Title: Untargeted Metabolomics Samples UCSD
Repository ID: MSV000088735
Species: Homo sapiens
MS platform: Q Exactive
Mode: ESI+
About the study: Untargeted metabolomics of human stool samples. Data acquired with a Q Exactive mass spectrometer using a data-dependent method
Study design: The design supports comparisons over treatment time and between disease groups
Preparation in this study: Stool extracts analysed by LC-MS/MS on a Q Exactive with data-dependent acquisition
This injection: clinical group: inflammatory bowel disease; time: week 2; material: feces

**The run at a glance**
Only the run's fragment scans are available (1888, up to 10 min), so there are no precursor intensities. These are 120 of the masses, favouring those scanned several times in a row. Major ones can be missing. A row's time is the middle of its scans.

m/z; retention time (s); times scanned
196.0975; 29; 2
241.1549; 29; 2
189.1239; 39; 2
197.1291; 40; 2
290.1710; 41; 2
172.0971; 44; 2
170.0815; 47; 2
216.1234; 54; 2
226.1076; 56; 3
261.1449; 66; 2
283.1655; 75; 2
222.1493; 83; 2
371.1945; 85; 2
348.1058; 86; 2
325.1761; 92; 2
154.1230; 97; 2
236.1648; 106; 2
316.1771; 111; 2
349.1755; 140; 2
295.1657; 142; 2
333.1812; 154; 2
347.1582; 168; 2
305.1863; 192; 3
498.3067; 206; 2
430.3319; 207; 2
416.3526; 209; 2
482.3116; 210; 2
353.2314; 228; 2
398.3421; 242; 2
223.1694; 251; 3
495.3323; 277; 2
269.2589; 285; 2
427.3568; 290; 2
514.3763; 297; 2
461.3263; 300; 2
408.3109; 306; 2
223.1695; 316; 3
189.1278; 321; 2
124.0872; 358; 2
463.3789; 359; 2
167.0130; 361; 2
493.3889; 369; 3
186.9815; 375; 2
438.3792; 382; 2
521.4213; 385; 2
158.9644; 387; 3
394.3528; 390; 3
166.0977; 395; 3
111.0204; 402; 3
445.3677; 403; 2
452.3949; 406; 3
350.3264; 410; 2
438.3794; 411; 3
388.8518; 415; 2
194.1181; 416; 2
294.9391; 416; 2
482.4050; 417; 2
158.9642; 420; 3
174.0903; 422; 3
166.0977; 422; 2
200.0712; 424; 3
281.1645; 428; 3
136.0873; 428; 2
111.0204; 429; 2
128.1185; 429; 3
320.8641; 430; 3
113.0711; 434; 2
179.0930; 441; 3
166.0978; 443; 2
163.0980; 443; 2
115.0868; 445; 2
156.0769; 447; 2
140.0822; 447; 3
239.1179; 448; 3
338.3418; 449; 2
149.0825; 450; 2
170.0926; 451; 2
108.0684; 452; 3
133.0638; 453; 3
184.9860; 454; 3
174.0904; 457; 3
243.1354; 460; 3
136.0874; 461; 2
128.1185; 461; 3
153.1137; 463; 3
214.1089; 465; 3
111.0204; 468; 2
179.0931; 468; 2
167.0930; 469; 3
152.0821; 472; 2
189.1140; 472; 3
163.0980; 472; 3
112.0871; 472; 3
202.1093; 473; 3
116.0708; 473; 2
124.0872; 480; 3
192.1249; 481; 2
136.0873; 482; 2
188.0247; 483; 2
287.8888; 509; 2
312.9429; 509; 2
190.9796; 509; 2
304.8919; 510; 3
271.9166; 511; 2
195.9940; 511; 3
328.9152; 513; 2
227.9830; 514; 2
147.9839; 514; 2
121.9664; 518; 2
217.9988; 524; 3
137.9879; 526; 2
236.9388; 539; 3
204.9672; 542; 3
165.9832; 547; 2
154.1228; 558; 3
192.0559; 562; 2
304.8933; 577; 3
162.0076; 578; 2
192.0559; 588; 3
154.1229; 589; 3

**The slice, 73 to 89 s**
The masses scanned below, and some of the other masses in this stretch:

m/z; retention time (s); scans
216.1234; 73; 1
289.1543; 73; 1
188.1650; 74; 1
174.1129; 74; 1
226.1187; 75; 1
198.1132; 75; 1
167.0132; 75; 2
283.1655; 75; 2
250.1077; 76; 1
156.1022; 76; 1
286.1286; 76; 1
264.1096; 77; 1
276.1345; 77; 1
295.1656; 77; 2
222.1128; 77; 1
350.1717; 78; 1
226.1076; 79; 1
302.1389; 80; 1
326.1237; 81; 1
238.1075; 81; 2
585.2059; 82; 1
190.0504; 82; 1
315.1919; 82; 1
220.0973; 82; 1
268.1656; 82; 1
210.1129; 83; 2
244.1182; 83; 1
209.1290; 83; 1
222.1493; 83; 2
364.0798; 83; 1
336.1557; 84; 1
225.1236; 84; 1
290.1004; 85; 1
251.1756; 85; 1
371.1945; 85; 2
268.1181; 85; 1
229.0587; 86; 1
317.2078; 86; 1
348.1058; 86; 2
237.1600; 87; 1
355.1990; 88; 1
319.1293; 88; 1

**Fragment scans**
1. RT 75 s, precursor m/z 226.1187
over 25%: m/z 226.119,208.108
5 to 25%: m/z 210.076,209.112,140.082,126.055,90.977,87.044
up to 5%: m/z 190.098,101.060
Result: Ion C10H16N3O3+, likely [M+H]+ of C10H15N3O3; structure open.
Peak formulas, by exact mass: m/z 87.044 C4H7O2+; m/z 126.055 C6H8NO2+; m/z 140.082 C6H10N3O+; m/z 208.108 C10H14N3O2+; m/z 226.119 C10H16N3O3+ precursor
Chance of each structure for C10H15N3O3 [M+H]+: O=C(O)CCCn1nc2n(c1=O)CCCC2, p=0.07; 4-[(4-methoxy-6-methylpyrimidin-2-yl)amino]butanoic acid, COc1cc(C)nc(NCCCC(=O)O)n1, p=0.07; something else, p=0.86

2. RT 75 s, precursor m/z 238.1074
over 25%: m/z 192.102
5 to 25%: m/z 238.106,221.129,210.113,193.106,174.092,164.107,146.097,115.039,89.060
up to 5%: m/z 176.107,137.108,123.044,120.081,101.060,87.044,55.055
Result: Ion C12H16NO4+, likely [M+H]+ of C12H15NO4; structure open.
Peak formulas, by exact mass: m/z 89.060 C4H9O2+; m/z 115.039 C5H7O3+; m/z 120.081 C8H10N+; m/z 123.044 C7H7O2+; m/z 146.097 C10H12N+; m/z 164.107 C10H14NO+; m/z 174.092 C11H12NO+; m/z 192.102 C11H14NO2+; m/z 210.113 C11H16NO3+; m/z 238.106 C12H16NO4+ precursor
Chance of each structure for C12H15NO4 [M+H]+: CC1OC(=O)Cn2c(C=O)ccc2C(O)C1C, p=0.05; Cc1ccc(C=O)n1CCCCC(=O)C(=O)O (in silico), p=0.05; CC1OC(=O)C(n2c(C=O)ccc2CO)C1C, p=0.04; something else, p=0.86

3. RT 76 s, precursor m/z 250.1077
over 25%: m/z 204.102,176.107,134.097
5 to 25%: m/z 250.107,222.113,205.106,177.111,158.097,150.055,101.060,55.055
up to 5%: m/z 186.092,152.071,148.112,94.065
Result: The ion is C13H16NO4+.
Peak formulas, by exact mass: m/z 55.055 C4H7+; m/z 101.060 C5H9O2+; m/z 134.097 C9H12N+; m/z 148.112 C10H14N+; m/z 150.055 C8H8NO2+; m/z 158.097 C11H12N+; m/z 176.107 C11H14NO+; m/z 204.102 C12H14NO2+; m/z 222.113 C12H16NO3+; m/z 250.107 C13H16NO4+ precursor

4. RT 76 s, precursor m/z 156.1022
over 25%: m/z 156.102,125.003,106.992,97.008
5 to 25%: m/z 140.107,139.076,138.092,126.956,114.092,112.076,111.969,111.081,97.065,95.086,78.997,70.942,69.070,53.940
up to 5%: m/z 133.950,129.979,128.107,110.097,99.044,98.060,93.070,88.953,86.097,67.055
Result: The ion is C8H14NO2+. This ion alone may not settle the call. Some main peaks are unassigned, so the spectrum may be mixed.

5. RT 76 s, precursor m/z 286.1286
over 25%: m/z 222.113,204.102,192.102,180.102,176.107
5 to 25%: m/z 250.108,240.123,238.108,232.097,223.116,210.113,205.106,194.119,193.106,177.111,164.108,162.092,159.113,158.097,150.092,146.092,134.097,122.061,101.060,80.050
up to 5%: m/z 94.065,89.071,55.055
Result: Ion C13H20NO6+, likely [M+H]+ of C13H19NO6; structure open.
Peak formulas, by exact mass: m/z 55.055 C4H7+; m/z 80.050 C5H6N+; m/z 94.065 C6H8N+; m/z 101.060 C5H9O2+; m/z 122.061 C7H8NO+; m/z 134.097 C9H12N+; m/z 150.092 C9H12NO+; m/z 158.097 C11H12N+; m/z 162.092 C10H12NO+; m/z 164.108 C10H14NO+; m/z 176.107 C11H14NO+; m/z 180.102 C10H14NO2+; m/z 192.102 C11H14NO2+; m/z 194.119 C11H16NO2+; m/z 204.102 C12H14NO2+; m/z 210.113 C11H16NO3+; m/z 222.113 C12H16NO3+; m/z 232.097 C13H14NO3+; m/z 238.108 C12H16NO4+; m/z 240.123 C12H18NO4+; m/z 250.108 C13H16NO4+

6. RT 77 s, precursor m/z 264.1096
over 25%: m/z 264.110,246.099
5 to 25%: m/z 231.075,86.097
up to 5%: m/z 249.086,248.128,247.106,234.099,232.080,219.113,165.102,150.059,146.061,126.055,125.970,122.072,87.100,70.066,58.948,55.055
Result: C11H14N5O3+ fits the precursor's mass; [M+H]+ of C11H13N5O3. Structure not assigned.
Peak formulas, by exact mass: m/z 55.055 C4H7+; m/z 70.066 C4H8N+; m/z 122.072 C6H8N3+; m/z 126.055 C6H8NO2+; m/z 146.061 C9H8NO+; m/z 165.102 C9H13N2O+; m/z 231.075 C10H9N5O2+•; m/z 234.099 C10H12N5O2+; m/z 246.099 C11H12N5O2+; m/z 249.086 C10H11N5O3+•; m/z 264.110 C11H14N5O3+ precursor

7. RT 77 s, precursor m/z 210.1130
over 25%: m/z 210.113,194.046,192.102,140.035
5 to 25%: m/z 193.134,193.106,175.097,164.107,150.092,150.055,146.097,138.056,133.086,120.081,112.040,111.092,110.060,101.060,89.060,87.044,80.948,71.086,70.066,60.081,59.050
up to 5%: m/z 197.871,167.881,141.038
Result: Ion C11H16NO3+, likely [M+H]+ of C11H15NO3; structure open.
Peak formulas, by exact mass: m/z 59.050 C3H7O+; m/z 60.081 C3H10N+; m/z 70.066 C4H8N+; m/z 71.086 C5H11+; m/z 87.044 C4H7O2+; m/z 101.060 C5H9O2+; m/z 110.060 C6H8NO+; m/z 112.040 C5H6NO2+; m/z 120.081 C8H10N+; m/z 138.056 C7H8NO2+; m/z 140.035 C6H6NO3+; m/z 146.097 C10H12N+; m/z 150.055 C8H8NO2+; m/z 150.092 C9H12NO+; m/z 164.107 C10H14NO+; m/z 192.102 C11H14NO2+; m/z 210.113 C11H16NO3+ precursor
Chance of each structure for C11H15NO3 [M+H]+: CC(C)CCOC(=O)c1cccnc1O (in silico), p=0.15; CCC(C)COC(=O)c1cccnc1O (in silico), p=0.03; something else, p=0.82

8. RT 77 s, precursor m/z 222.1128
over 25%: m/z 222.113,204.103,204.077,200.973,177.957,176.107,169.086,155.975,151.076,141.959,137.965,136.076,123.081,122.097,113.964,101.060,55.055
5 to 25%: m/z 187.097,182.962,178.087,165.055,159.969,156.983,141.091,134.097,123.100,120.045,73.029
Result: The ion is C12H16NO3+.
Peak formulas, by exact mass: m/z 55.055 C4H7+; m/z 73.029 C3H5O2+; m/z 101.060 C5H9O2+; m/z 120.045 C7H6NO+; m/z 122.097 C8H12N+; m/z 123.081 C8H11O+; m/z 134.097 C9H12N+; m/z 136.076 C8H10NO+; m/z 141.091 C8H13O2+; m/z 151.076 C9H11O2+; m/z 165.055 C9H9O3+; m/z 169.086 C9H13O3+; m/z 176.107 C11H14NO+; m/z 178.087 C10H12NO2+; m/z 204.103 C12H14NO2+; m/z 222.113 C12H16NO3+ precursor

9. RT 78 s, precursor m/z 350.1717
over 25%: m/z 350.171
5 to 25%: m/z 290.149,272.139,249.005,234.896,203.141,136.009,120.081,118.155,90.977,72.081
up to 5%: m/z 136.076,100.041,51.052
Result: Tentative composition C17H24N3O5+. This ion alone may not settle the call.

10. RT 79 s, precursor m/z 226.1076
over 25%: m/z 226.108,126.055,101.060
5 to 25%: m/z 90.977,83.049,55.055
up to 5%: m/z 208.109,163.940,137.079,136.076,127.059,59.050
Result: Tentative composition C11H16NO4+.
Peak formulas, by exact mass: m/z 55.055 C4H7+; m/z 59.050 C3H7O+; m/z 83.049 C5H7O+; m/z 101.060 C5H9O2+; m/z 126.055 C6H8NO2+; m/z 136.076 C8H10NO+; m/z 226.108 C11H16NO4+ precursor
Chance of each structure for C11H15NO4 [M+H]+: 5-(3-hydroxy-2-methyl-4-oxo-1-pyridinyl)pentanoic acid, Cc1c(O)c(=O)ccn1CCCCC(=O)O, p=0.35; something else, p=0.65

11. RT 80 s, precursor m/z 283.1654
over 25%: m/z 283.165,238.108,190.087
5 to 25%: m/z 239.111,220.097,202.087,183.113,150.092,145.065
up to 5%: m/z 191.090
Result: The ion is C14H23N2O4+.
Peak formulas, by exact mass: m/z 145.065 C10H9O+; m/z 150.092 C9H12NO+; m/z 183.113 C9H15N2O2+; m/z 190.087 C11H12NO2+; m/z 202.087 C12H12NO2+; m/z 220.097 C12H14NO3+; m/z 238.108 C12H16NO4+; m/z 283.165 C14H23N2O4+ precursor

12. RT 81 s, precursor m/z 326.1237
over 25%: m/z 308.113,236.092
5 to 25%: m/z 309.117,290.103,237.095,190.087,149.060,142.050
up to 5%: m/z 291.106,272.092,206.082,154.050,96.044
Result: The ion is C15H20NO7+.
Peak formulas, by exact mass: m/z 142.050 C6H8NO3+; m/z 149.060 C9H9O2+; m/z 154.050 C7H8NO3+; m/z 190.087 C11H12NO2+; m/z 236.092 C12H14NO4+; m/z 272.092 C15H14NO4+; m/z 290.103 C15H16NO5+; m/z 308.113 C15H18NO6+

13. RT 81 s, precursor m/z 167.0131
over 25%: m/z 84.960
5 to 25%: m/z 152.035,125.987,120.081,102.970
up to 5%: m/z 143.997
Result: Reads as inorganic or metal-containing ion.

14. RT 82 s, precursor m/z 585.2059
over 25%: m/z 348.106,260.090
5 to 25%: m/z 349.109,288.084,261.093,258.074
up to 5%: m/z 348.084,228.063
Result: Formula: undetermined. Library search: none.

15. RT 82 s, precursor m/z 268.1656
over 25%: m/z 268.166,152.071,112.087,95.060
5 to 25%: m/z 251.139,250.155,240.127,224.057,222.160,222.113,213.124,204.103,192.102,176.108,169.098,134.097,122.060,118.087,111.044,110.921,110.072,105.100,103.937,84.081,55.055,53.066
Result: Ion C13H22N3O3+, likely [M+H]+ of C13H21N3O3; structure open. Likely class: Fatty Acyls.
Peak formulas, by exact mass: m/z 55.055 C4H7+; m/z 84.081 C5H10N+; m/z 95.060 C5H7N2+; m/z 110.072 C5H8N3+; m/z 111.044 C6H7O2+; m/z 112.087 C5H10N3+; m/z 118.087 C5H12NO2+; m/z 122.060 C7H8NO+; m/z 134.097 C9H12N+; m/z 152.071 C8H10NO2+; m/z 169.098 C8H13N2O2+; m/z 176.108 C11H14NO+; m/z 192.102 C11H14NO2+; m/z 204.103 C12H14NO2+; m/z 213.124 C10H17N2O3+; m/z 222.113 C12H16NO3+; m/z 222.160 C12H20N3O+; m/z 250.155 C13H20N3O2+; m/z 251.139 C13H19N2O3+; m/z 268.166 C13H22N3O3+ precursor
Chance of each structure for C13H21N3O3 [M+H]+: O=C(O)CCCCCCC(=O)NCCc1cnc[nH]1 (in silico), p=0.16; something else, p=0.84

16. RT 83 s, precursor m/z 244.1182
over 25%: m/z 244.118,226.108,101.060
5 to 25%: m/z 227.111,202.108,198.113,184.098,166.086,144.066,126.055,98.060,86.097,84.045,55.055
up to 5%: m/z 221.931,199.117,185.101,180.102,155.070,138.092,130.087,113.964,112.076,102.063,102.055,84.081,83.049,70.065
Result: The ion is C11H18NO5+.
Peak formulas, by exact mass: m/z 55.055 C4H7+; m/z 70.065 C4H8N+; m/z 83.049 C5H7O+; m/z 84.045 C4H6NO+; m/z 84.081 C5H10N+; m/z 86.097 C5H12N+; m/z 98.060 C5H8NO+; m/z 101.060 C5H9O2+; m/z 102.055 C4H8NO2+; m/z 112.076 C6H10NO+; m/z 126.055 C6H8NO2+; m/z 130.087 C6H12NO2+; m/z 138.092 C8H12NO+; m/z 144.066 C6H10NO3+; m/z 155.070 C8H11O3+; m/z 166.086 C9H12NO2+; m/z 180.102 C10H14NO2+; m/z 184.098 C9H14NO3+; m/z 198.113 C10H16NO3+; m/z 202.108 C9H16NO4+; m/z 226.108 C11H16NO4+; m/z 244.118 C11H18NO5+ precursor

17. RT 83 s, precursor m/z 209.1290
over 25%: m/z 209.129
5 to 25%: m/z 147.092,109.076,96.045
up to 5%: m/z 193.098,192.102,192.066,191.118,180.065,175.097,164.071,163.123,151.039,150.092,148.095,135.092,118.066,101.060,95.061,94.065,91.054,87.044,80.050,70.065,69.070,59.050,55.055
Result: The ion is C11H17N2O2+.
Peak formulas, by exact mass: m/z 55.055 C4H7+; m/z 59.050 C3H7O+; m/z 69.070 C5H9+; m/z 70.065 C4H8N+; m/z 80.050 C5H6N+; m/z 87.044 C4H7O2+; m/z 91.054 C7H7+; m/z 94.065 C6H8N+; m/z 95.061 C5H7N2+; m/z 96.045 C5H6NO+; m/z 101.060 C5H9O2+; m/z 109.076 C6H9N2+; m/z 118.066 C8H8N+; m/z 135.092 C8H11N2+; m/z 147.092 C9H11N2+; m/z 150.092 C9H12NO+; m/z 163.123 C10H15N2+; m/z 164.071 C9H10NO2+; m/z 191.118 C11H15N2O+; m/z 192.102 C11H14NO2+; m/z 193.098 C10H13N2O2+; m/z 209.129 C11H17N2O2+ precursor

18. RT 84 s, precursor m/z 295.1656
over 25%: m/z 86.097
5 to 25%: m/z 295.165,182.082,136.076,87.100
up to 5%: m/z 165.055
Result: Tentatively H-Leu-Tyr-OH, CC(C)CC(N)C(=O)NC(Cc1ccc(O)cc1)C(=O)O or a related isomer (C15H22N2O4, [M+H]+). Likely class: Carboxylic acids and derivatives.
Peak formulas, by exact mass: m/z 86.097 C5H12N+; m/z 136.076 C8H10NO+; m/z 182.082 C9H12NO3+; m/z 295.165 C15H23N2O4+ precursor

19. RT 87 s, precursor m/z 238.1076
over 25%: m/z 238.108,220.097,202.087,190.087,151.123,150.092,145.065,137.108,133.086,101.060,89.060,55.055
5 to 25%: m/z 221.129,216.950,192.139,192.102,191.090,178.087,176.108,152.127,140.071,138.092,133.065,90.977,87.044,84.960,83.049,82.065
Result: Tentative composition C12H16NO4+.
Peak formulas, by exact mass: m/z 55.055 C4H7+; m/z 82.065 C5H8N+; m/z 83.049 C5H7O+; m/z 87.044 C4H7O2+; m/z 89.060 C4H9O2+; m/z 101.060 C5H9O2+; m/z 133.065 C9H9O+; m/z 133.086 C6H13O3+; m/z 138.092 C8H12NO+; m/z 140.071 C7H10NO2+; m/z 145.065 C10H9O+; m/z 150.092 C9H12NO+; m/z 176.108 C11H14NO+; m/z 178.087 C10H12NO2+; m/z 190.087 C11H12NO2+; m/z 192.102 C11H14NO2+; m/z 202.087 C12H12NO2+; m/z 220.097 C12H14NO3+; m/z 238.108 C12H16NO4+ precursor

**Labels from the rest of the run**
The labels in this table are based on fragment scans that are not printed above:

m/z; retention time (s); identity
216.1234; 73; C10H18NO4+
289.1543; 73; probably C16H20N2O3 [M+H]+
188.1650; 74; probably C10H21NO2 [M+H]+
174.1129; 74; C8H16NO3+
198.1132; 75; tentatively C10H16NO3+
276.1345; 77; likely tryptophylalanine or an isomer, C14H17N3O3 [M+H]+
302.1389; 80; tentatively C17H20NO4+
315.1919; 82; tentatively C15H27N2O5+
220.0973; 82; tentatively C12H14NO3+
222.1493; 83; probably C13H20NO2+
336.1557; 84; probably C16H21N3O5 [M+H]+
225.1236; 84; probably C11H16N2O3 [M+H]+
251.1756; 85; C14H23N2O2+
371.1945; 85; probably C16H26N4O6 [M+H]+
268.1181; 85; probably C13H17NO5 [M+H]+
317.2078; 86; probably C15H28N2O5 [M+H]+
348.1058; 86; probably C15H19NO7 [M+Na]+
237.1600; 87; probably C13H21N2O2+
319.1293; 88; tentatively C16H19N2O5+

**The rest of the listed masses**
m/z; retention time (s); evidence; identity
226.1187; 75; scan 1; probably C10H15N3O3 [M+H]+
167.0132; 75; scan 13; probably an inorganic or metal-containing ion
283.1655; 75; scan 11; C14H23N2O4+
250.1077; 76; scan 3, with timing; probably [M+H-2H2O]+ of the molecule that gives 286.1286 (C13H19NO6)
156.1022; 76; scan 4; probably C8H14NO2+ (the spectrum may be mixed)
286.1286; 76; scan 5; probably C13H19NO6 [M+H]+
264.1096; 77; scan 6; probably C11H13N5O3 [M+H]+
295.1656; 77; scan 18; tentatively H-Leu-Tyr-OH or an isomer, C15H22N2O4 [M+H]+
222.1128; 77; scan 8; C12H16NO3+
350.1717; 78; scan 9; tentatively C17H24N3O5+
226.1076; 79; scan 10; tentatively C11H16NO4+
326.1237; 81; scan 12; C15H20NO7+
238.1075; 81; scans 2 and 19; probably C12H15NO4 [M+H]+
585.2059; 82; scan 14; no label
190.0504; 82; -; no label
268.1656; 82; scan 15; probably C13H21N3O3 [M+H]+
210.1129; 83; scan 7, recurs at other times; probably C11H15NO3 [M+H]+ (perhaps background, or a peak's tail)
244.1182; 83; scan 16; C11H18NO5+
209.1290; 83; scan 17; C11H17N2O2+
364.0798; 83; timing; probably [M+K]+ of the molecule that gives 348.1058 (C15H19NO7)
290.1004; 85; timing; probably [M+Na]+ of the molecule that gives 268.1181 (C13H17NO5)
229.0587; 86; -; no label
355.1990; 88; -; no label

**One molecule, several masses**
- At 76 s, 2 masses probably come from one molecule, C13H19NO6: 286.1286 [M+H]+ and 250.1077 [M+H-2H2O]+.
- At 85 s, 2 masses probably come from one molecule, C13H17NO5: 268.1181 [M+H]+ and 290.1004 [M+Na]+.
- At 86 s, 2 masses probably come from one molecule, C15H19NO7: 348.1058 [M+Na]+ and 364.0798 [M+K]+.